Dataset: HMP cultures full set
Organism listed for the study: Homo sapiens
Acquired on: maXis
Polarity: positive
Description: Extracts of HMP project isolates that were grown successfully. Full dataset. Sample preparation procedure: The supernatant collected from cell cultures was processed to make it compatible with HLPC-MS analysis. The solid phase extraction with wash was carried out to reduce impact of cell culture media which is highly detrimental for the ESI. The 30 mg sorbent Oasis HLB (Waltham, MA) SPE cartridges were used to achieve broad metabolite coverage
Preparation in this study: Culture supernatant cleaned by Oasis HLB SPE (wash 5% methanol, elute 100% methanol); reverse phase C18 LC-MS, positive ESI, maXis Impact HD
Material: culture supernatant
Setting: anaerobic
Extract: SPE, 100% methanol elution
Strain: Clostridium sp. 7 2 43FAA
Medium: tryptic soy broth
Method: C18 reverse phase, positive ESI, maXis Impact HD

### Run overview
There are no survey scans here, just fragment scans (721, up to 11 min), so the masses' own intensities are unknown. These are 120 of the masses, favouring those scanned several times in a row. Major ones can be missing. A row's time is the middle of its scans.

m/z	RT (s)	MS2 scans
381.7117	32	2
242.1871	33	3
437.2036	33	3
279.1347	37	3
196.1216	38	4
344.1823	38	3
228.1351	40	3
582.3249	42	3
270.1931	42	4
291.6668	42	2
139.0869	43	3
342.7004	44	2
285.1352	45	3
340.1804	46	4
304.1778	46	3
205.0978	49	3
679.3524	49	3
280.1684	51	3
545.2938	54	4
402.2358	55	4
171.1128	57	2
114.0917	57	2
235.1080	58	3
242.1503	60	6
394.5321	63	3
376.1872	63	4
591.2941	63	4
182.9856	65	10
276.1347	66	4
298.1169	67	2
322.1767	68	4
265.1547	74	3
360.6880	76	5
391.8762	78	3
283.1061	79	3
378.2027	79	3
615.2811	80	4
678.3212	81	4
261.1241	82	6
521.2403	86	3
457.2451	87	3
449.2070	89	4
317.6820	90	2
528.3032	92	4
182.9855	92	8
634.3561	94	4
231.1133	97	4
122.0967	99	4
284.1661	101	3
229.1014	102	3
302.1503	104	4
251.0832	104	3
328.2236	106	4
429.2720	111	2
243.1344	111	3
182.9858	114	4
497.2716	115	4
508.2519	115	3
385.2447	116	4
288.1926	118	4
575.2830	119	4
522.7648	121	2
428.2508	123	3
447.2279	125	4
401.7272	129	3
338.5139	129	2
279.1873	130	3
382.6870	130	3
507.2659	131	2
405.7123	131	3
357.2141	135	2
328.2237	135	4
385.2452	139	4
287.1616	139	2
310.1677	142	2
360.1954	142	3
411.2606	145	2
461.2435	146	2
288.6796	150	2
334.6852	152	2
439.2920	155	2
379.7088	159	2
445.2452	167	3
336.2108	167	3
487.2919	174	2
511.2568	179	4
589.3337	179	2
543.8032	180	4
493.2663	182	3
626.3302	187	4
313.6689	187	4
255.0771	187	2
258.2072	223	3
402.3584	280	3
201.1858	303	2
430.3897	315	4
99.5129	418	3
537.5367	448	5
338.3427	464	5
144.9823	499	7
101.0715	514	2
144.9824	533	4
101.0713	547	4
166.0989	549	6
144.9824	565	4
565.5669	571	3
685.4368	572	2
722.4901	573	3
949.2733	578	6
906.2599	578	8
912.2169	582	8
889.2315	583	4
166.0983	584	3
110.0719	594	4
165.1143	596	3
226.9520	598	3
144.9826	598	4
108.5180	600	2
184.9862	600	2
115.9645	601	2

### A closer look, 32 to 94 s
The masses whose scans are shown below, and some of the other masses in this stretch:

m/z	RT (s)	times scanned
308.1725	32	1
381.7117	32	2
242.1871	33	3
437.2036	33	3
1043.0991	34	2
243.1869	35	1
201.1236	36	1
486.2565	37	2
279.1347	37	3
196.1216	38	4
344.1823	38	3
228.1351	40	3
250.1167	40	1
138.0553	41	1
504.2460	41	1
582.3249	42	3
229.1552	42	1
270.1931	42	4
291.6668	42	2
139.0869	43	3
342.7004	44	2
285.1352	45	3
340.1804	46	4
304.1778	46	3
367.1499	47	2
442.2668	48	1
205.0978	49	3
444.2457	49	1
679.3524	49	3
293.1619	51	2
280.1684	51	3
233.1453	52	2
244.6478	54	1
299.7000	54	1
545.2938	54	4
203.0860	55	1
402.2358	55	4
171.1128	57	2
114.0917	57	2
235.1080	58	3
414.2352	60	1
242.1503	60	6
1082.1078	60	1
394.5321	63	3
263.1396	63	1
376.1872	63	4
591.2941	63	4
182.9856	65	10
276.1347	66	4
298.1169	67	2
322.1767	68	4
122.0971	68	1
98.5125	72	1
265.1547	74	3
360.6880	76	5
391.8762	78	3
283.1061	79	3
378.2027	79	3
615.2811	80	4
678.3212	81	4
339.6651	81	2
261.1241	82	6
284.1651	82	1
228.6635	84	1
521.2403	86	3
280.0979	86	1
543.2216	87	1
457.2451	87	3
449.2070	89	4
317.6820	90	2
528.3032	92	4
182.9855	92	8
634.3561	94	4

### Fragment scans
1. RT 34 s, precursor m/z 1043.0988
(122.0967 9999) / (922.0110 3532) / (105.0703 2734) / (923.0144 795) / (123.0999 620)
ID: Small ions: 122.0967 C8H12N+, 105.0703 C8H9+.

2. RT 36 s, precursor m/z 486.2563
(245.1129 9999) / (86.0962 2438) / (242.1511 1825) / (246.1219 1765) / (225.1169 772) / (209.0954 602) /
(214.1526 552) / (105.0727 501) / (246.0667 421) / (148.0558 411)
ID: Ion C21H36N5O8+, likely [M+H]+ of C21H35N5O8; structure open. This scan alone may not settle the call. Confidence 0.89.
Fragment ions: 86.0962: C5H12N+; 209.0954: C15H13O+; 245.1129: C10H17N2O5+; 246.1219: C13H16N3O2+
Chance of each structure for C21H35N5O8 [M+H]+: CC(C)CC(N)C(=O)NC(CCC(N)=O)C(=O)N1CCCC1C(=O)NC(CCC(=O)O)C(=O)O (in silico), p=0.06; CCC(C)C(N)C(=O)NC(CCC(N)=O)C(=O)N1CCCC1C(=O)NC(CCC(=O)O)C(=O)O (in silico), p=0.05; not listed, p=0.89

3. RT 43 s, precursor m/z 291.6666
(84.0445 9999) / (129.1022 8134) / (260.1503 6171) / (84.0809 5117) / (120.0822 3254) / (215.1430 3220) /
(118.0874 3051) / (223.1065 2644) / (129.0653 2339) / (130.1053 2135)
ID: Small ions: 84.0809 C5H10N+, 84.0445 C4H6NO+.

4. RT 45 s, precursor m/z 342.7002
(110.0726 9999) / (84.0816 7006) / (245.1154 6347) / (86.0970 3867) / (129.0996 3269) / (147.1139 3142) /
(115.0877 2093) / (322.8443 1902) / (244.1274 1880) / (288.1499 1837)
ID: Small ions: 86.0970 C5H12N+, 84.0816 C5H10N+.

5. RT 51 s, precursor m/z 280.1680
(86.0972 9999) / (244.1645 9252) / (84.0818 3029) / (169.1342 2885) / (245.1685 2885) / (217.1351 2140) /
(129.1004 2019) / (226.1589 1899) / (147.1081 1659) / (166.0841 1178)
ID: Best ion formula, uncertain: C11H26N3O3S+. This ion alone may not settle the call. Confidence 0.66.
Fragment ions: 86.0972: C5H12N+; 169.1342: C9H17N2O+; 217.1351: C10H21N2OS+; 244.1645: C11H22N3O3+

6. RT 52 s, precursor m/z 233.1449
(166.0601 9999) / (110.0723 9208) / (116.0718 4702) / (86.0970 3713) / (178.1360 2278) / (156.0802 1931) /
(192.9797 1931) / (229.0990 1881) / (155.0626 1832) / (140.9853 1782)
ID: Small ions: 86.0970 C5H12N+.

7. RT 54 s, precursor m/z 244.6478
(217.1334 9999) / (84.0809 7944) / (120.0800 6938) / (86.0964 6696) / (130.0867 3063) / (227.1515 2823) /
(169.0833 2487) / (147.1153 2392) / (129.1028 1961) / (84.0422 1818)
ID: No annotation.

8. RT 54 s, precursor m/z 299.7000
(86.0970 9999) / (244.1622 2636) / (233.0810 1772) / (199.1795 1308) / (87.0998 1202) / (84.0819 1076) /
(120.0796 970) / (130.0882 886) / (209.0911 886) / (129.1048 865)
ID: Small ions: 86.0970 C5H12N+.

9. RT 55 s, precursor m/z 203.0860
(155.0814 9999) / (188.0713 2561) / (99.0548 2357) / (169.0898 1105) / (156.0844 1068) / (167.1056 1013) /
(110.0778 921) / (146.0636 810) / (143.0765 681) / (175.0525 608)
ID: Ion C8H15N2O2S+, likely [M+H]+ of C8H14N2O2S; structure open. This scan alone may not settle the call. Confidence 0.92.
Fragment ions: 99.0548: C4H7N2O+; 146.0636: C6H12NOS+; 155.0814: C7H11N2O2+; 175.0525: C6H11N2O2S+

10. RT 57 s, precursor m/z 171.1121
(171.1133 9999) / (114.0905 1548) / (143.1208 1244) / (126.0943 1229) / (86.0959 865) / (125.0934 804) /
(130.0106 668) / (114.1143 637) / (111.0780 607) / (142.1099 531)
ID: Ion C8H15N2O2+, likely [M+H]+ of C8H14N2O2; structure open.

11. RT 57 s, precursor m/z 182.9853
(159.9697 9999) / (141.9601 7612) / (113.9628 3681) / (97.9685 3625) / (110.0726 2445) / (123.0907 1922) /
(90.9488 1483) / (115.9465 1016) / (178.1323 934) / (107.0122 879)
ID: Reads as inorganic or metal-containing ion. This scan alone may not settle the call. Confidence 0.78.

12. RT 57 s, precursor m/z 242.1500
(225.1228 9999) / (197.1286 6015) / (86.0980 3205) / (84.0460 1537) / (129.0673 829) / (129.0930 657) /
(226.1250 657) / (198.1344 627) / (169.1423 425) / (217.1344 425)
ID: Ion C11H20N3O3+, likely [M+H]+ of C11H19N3O3; structure open. This scan alone may not settle the call. Confidence 0.70.
Fragment ions: 197.1286: C10H17N2O2+; 225.1228: C11H17N2O3+

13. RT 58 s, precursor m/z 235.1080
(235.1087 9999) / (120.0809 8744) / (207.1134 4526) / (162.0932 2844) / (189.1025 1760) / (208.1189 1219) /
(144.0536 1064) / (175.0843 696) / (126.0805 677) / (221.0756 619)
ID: Composition C12H15N2O3+; not identified further. Confidence 0.97. Likely class: Carboxylic acids and derivatives. This scan alone may not settle the call.
Fragment ions: 120.0809: C8H10N+; 189.1025: C11H13N2O+; 207.1134: C11H15N2O2+; 235.1087: C12H15N2O3+ precursor

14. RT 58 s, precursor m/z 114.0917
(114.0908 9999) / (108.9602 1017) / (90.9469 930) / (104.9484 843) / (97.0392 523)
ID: Best ion formula, uncertain: C6H12NO+.

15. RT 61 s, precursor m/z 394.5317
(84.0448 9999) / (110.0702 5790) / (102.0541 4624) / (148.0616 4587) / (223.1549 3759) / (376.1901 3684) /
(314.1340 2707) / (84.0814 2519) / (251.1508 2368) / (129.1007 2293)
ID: Small ions: 102.0541 C4H8NO2+, 84.0814 C5H10N+, 84.0448 C4H6NO+.

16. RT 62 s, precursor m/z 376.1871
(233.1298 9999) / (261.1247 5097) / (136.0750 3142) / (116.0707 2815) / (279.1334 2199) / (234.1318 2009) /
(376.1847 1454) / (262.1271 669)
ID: Composition C19H26N3O5+; not identified further. Confidence 1.00.
Fragment ions: 116.0707: C5H10NO2+; 136.0750: C8H10NO+; 261.1247: C17H15N3+•; 279.1334: C14H19N2O4+; 376.1847: C19H26N3O5+ precursor

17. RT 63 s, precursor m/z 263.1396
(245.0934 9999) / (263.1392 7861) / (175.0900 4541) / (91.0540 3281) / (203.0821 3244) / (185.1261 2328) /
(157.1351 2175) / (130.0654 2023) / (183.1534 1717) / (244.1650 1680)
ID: Best ion formula, uncertain: C14H19N2O3+. This scan alone may not settle the call. Much of the strong signal is not assigned to this ion.

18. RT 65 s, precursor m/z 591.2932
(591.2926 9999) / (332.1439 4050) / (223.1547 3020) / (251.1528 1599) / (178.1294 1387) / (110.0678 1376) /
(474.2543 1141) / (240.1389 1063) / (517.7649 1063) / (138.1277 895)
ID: Small ions: 138.1277 C9H16N+.

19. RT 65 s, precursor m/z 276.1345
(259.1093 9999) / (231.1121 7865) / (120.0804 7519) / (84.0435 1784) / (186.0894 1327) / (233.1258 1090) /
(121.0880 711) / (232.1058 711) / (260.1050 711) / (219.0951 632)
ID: Ion C14H18N3O3+, likely [M+H]+ of C14H17N3O3; structure open. This scan alone may not settle the call. Confidence 0.80.
Fragment ions: 84.0435: C4H6NO+; 120.0804: C8H10N+; 186.0894: C12H12NO+; 231.1121: C13H15N2O2+; 232.1058: C12H14N3O2+

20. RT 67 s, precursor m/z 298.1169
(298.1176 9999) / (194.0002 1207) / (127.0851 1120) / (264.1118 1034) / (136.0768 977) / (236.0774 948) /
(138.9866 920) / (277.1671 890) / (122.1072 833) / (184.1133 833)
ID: Comes out with scan 19, and together they fit one molecule, C14H17N3O3, as [M+H]+ there and [M+Na]+ here. So this ion is probably C14H17N3NaO3+.

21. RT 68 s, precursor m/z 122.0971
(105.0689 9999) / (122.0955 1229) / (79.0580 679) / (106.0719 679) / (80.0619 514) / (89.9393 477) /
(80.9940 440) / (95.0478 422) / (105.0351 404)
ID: Composition C8H12N+; not identified further. This scan alone may not settle the call. Confidence 0.96.
Fragment ions: 105.0689: C8H9+; 122.0955: C8H12N+ precursor

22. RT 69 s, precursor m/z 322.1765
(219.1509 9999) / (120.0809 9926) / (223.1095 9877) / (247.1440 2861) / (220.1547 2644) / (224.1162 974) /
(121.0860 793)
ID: Composition C16H24N3O4+; not identified further. Confidence 1.00.
Fragment ions: 120.0809: C8H10N+; 223.1095: C14H13N3+•; 224.1162: C14H14N3+; 247.1440: C14H19N2O2+

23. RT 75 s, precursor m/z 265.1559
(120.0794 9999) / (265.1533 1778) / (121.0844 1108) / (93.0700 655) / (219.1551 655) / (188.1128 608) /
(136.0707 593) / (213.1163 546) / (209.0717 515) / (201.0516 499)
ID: [M+H]+ of C14H20N2O3; a weak lead is Phenylalanylvaline, CC(C)C(NC(=O)C(N)Cc1ccccc1)C(=O)O or something close to it. Confidence 0.56. Likely class: Carboxylic acids and derivatives.
Fragment ions: 93.0700: C7H9+; 120.0794: C8H10N+; 265.1533: C14H21N2O3+ precursor

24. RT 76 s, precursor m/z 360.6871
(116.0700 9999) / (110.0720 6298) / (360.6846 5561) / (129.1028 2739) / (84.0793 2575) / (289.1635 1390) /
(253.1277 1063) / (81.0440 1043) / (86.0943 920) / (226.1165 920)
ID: Small ions: 129.1028 C6H13N2O+, 116.0700 C5H10NO2+, 81.0440 C4H5N2+.

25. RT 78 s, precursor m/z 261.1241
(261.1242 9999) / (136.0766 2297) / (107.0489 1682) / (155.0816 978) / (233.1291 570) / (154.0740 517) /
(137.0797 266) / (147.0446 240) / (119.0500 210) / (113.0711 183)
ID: [M+H]+ of C14H16N2O3: cyclo(tyrosyl-prolyl), O=C1NC(Cc2ccc(O)cc2)C(=O)N2CCCC12, or an isomer much like it. Confidence 0.95. Likely class: Carboxylic acids and derivatives.
Fragment ions: 107.0489: C7H7O+; 113.0711: C5H9N2O+; 119.0500: C8H7O+; 147.0446: C9H7O2+; 154.0740: C7H10N2O2+•; 155.0816: C7H11N2O2+; 233.1291: C13H17N2O2+; 261.1242: C14H17N2O3+ precursor

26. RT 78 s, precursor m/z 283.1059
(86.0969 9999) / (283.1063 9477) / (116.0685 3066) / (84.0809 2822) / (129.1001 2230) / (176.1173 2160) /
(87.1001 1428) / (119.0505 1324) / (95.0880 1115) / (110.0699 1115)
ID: Appears at about the same time as scan 25, and together they fit one molecule, C14H16N2O3, as [M+H]+ there and [M+Na]+ here. That would make the ion C14H16N2NaO3+.

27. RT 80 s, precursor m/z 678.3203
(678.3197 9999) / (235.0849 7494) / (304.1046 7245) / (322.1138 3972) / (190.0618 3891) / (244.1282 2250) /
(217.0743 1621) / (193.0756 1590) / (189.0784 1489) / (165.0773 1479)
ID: Best ion formula, uncertain: C29H44N9O10+. Confidence 0.84.
Fragment ions: 165.0773: C7H9N4O+; 189.0784: C11H11NO2+•; 193.0756: C13H9N2+; 217.0743: C15H9N2+; 235.0849: C15H11N2O+; 678.3197: C29H44N9O10+ precursor

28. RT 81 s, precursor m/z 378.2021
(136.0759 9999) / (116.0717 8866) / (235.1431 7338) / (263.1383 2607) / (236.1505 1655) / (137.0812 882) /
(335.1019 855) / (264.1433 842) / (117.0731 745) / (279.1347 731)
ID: Likely Tyr-Val-Pro, CC(C)C(NC(=O)C(N)Cc1ccc(O)cc1)C(=O)N1CCCC1C(=O)O or a close isomer (C19H27N3O5, [M+H]+). Confidence 0.74. Likely class: Carboxylic acids and derivatives.
Fragment ions: 136.0759: C8H10NO+; 235.1431: C13H19N2O2+; 236.1505: C13H20N2O2+•; 263.1383: C14H19N2O3+; 279.1347: C14H19N2O4+

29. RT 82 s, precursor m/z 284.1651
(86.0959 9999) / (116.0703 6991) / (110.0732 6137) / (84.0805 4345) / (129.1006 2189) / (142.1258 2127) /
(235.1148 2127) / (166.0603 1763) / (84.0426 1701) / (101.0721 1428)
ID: Ion C18H22NO2+, likely [M+H]+ of C18H21NO2; structure open. Confidence 0.76.
Fragment ions: 84.0805: C5H10N+; 86.0959: C5H12N+; 116.0703: C5H10NO2+

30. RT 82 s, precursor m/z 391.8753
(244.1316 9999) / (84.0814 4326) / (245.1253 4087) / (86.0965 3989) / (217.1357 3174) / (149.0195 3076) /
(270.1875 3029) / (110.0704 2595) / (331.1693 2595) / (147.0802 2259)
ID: Small ions: 86.0965 C5H12N+, 84.0814 C5H10N+.

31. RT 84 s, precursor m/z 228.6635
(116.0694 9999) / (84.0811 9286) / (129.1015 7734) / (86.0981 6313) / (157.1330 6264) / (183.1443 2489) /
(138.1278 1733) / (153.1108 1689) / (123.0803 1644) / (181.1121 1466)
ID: No annotation.

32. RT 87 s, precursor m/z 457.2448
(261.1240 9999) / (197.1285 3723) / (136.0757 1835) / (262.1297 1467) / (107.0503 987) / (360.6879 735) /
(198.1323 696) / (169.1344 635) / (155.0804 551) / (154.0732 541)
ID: [M+H]+ of C24H32N4O5; a weak lead is Mabetailiamide, CC(C)C1NC(=O)C2CCCN2C(=O)C(Cc2ccc(O)cc2)NC(=O)C2CCCN2C1=O or something close to it. Confidence 0.58. Likely class: Carboxylic acids and derivatives.
Fragment ions: 136.0757: C8H10NO+; 155.0804: C7H11N2O2+; 197.1285: C10H17N2O2+; 261.1240: C14H17N2O3+

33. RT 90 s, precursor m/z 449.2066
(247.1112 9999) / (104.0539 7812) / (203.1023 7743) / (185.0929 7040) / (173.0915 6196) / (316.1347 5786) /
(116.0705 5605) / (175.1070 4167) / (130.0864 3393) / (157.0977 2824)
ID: Likely CSCCC(NC(=O)C(NC(=O)C(N)C(C)O)C(C)O)C(=O)N1CCCC1C(=O)O or a close isomer (C18H32N4O7S, [M+H]+). Confidence 0.74. Likely class: Carboxylic acids and derivatives.
Fragment ions: 116.0705: C5H10NO2+; 130.0864: C6H12NO2+; 157.0977: C7H13N2O2+; 173.0915: C7H13N2O3+; 175.1070: C7H15N2O3+; 185.0929: C8H13N2O3+; 203.1023: C8H15N2O4+; 247.1112: C10H19N2O3S+

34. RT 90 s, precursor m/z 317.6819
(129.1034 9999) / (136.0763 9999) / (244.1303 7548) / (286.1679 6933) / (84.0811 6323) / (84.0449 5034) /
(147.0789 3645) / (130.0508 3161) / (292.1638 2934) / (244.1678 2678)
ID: Small ions: 84.0811 C5H10N+, 84.0449 C4H6NO+.

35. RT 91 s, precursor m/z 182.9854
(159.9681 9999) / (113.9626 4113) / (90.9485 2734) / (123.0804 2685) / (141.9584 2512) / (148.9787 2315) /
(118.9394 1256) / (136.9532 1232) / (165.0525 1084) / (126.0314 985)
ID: Reads as inorganic or metal-containing ion. This scan alone may not settle the call. Confidence 0.78.

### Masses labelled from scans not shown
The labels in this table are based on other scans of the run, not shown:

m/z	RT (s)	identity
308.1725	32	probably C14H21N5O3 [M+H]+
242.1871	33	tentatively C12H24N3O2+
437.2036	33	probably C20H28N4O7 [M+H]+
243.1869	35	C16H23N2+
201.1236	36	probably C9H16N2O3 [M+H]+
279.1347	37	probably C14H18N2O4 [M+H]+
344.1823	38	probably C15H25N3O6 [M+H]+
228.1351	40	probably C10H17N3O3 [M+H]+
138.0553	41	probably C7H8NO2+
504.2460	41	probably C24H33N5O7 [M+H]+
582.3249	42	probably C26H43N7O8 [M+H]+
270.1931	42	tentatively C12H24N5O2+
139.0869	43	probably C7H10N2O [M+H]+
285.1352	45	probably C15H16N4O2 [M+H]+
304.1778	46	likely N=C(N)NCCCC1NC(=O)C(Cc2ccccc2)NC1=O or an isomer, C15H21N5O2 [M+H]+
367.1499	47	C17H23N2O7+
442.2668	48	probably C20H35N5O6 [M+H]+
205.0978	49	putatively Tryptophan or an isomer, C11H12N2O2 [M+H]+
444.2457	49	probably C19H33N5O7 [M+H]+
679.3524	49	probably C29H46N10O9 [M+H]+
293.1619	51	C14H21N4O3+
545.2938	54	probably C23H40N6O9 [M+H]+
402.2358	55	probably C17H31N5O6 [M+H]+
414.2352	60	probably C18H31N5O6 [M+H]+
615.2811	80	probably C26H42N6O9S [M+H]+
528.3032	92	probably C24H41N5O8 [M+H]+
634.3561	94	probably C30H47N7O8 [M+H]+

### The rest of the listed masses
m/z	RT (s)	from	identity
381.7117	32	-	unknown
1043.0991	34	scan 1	unknown
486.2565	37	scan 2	probably C21H35N5O8 [M+H]+
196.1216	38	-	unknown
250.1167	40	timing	probably [M+Na]+ of the molecule that gives 228.1351 (C10H17N3O3)
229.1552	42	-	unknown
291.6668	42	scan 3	unknown
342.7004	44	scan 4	unknown
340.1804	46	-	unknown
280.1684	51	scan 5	tentatively C11H26N3O3S+
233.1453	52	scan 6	unknown
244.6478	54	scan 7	unknown
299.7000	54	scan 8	unknown
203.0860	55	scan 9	probably C8H14N2O2S [M+H]+
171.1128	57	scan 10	probably C8H14N2O2 [M+H]+
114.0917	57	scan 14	tentatively C6H12NO+
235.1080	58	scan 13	probably C12H15N2O3+
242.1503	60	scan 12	probably C11H19N3O3 [M+H]+
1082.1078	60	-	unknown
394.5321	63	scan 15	unknown
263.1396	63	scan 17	tentatively C14H19N2O3+ (the spectrum may be mixed)
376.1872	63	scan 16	C19H26N3O5+
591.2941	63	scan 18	unknown
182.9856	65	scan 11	probably an inorganic or metal-containing ion
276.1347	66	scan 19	probably C14H17N3O3 [M+H]+
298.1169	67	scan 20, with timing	probably [M+Na]+ of the molecule that gives 276.1347 (C14H17N3O3)
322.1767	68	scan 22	C16H24N3O4+
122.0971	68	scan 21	probably C8H12N+
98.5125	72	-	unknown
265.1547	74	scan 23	tentatively Phenylalanylvaline or an isomer, C14H20N2O3 [M+H]+
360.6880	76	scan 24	unknown
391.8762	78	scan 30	unknown
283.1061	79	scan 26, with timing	probably [M+Na]+ of the molecule that gives 261.1241 (cyclo(tyrosyl-prolyl) or an isomer)
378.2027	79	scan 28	likely Tyr-Val-Pro or an isomer, C19H27N3O5 [M+H]+
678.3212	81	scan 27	tentatively C29H44N9O10+
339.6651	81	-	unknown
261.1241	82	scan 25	cyclo(tyrosyl-prolyl) or an isomer, C14H16N2O3 [M+H]+
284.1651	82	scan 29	probably C18H21NO2 [M+H]+
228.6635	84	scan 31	unknown
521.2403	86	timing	probably [2M+H]+ of the molecule that gives 261.1241 (cyclo(tyrosyl-prolyl) or an isomer)
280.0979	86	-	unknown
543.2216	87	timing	probably [2M+Na]+ of the molecule that gives 261.1241 (cyclo(tyrosyl-prolyl) or an isomer)
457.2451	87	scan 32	tentatively Mabetailiamide or an isomer, C24H32N4O5 [M+H]+
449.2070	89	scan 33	likely CSCCC(NC(=O)C(NC(=O)C(N)C(C)O)C(C)O)C(=O)N1CCCC1C(=O)O or an isomer, C18H32N4O7S [M+H]+
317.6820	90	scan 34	unknown
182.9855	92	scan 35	probably an inorganic or metal-containing ion

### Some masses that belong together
- At 40 s, 2 masses probably come from one molecule, C10H17N3O3: 228.1351 [M+H]+ and 250.1167 [M+Na]+.
- At 66 s, 2 masses probably come from one molecule, C14H17N3O3: 276.1347 [M+H]+ and 298.1169 [M+Na]+.
- At 82 s, 4 masses probably come from one molecule, cyclo(tyrosyl-prolyl) or an isomer (C14H16N2O3): 261.1241 [M+H]+, 283.1061 [M+Na]+, 521.2403 [2M+H]+ and 543.2216 [2M+Na]+.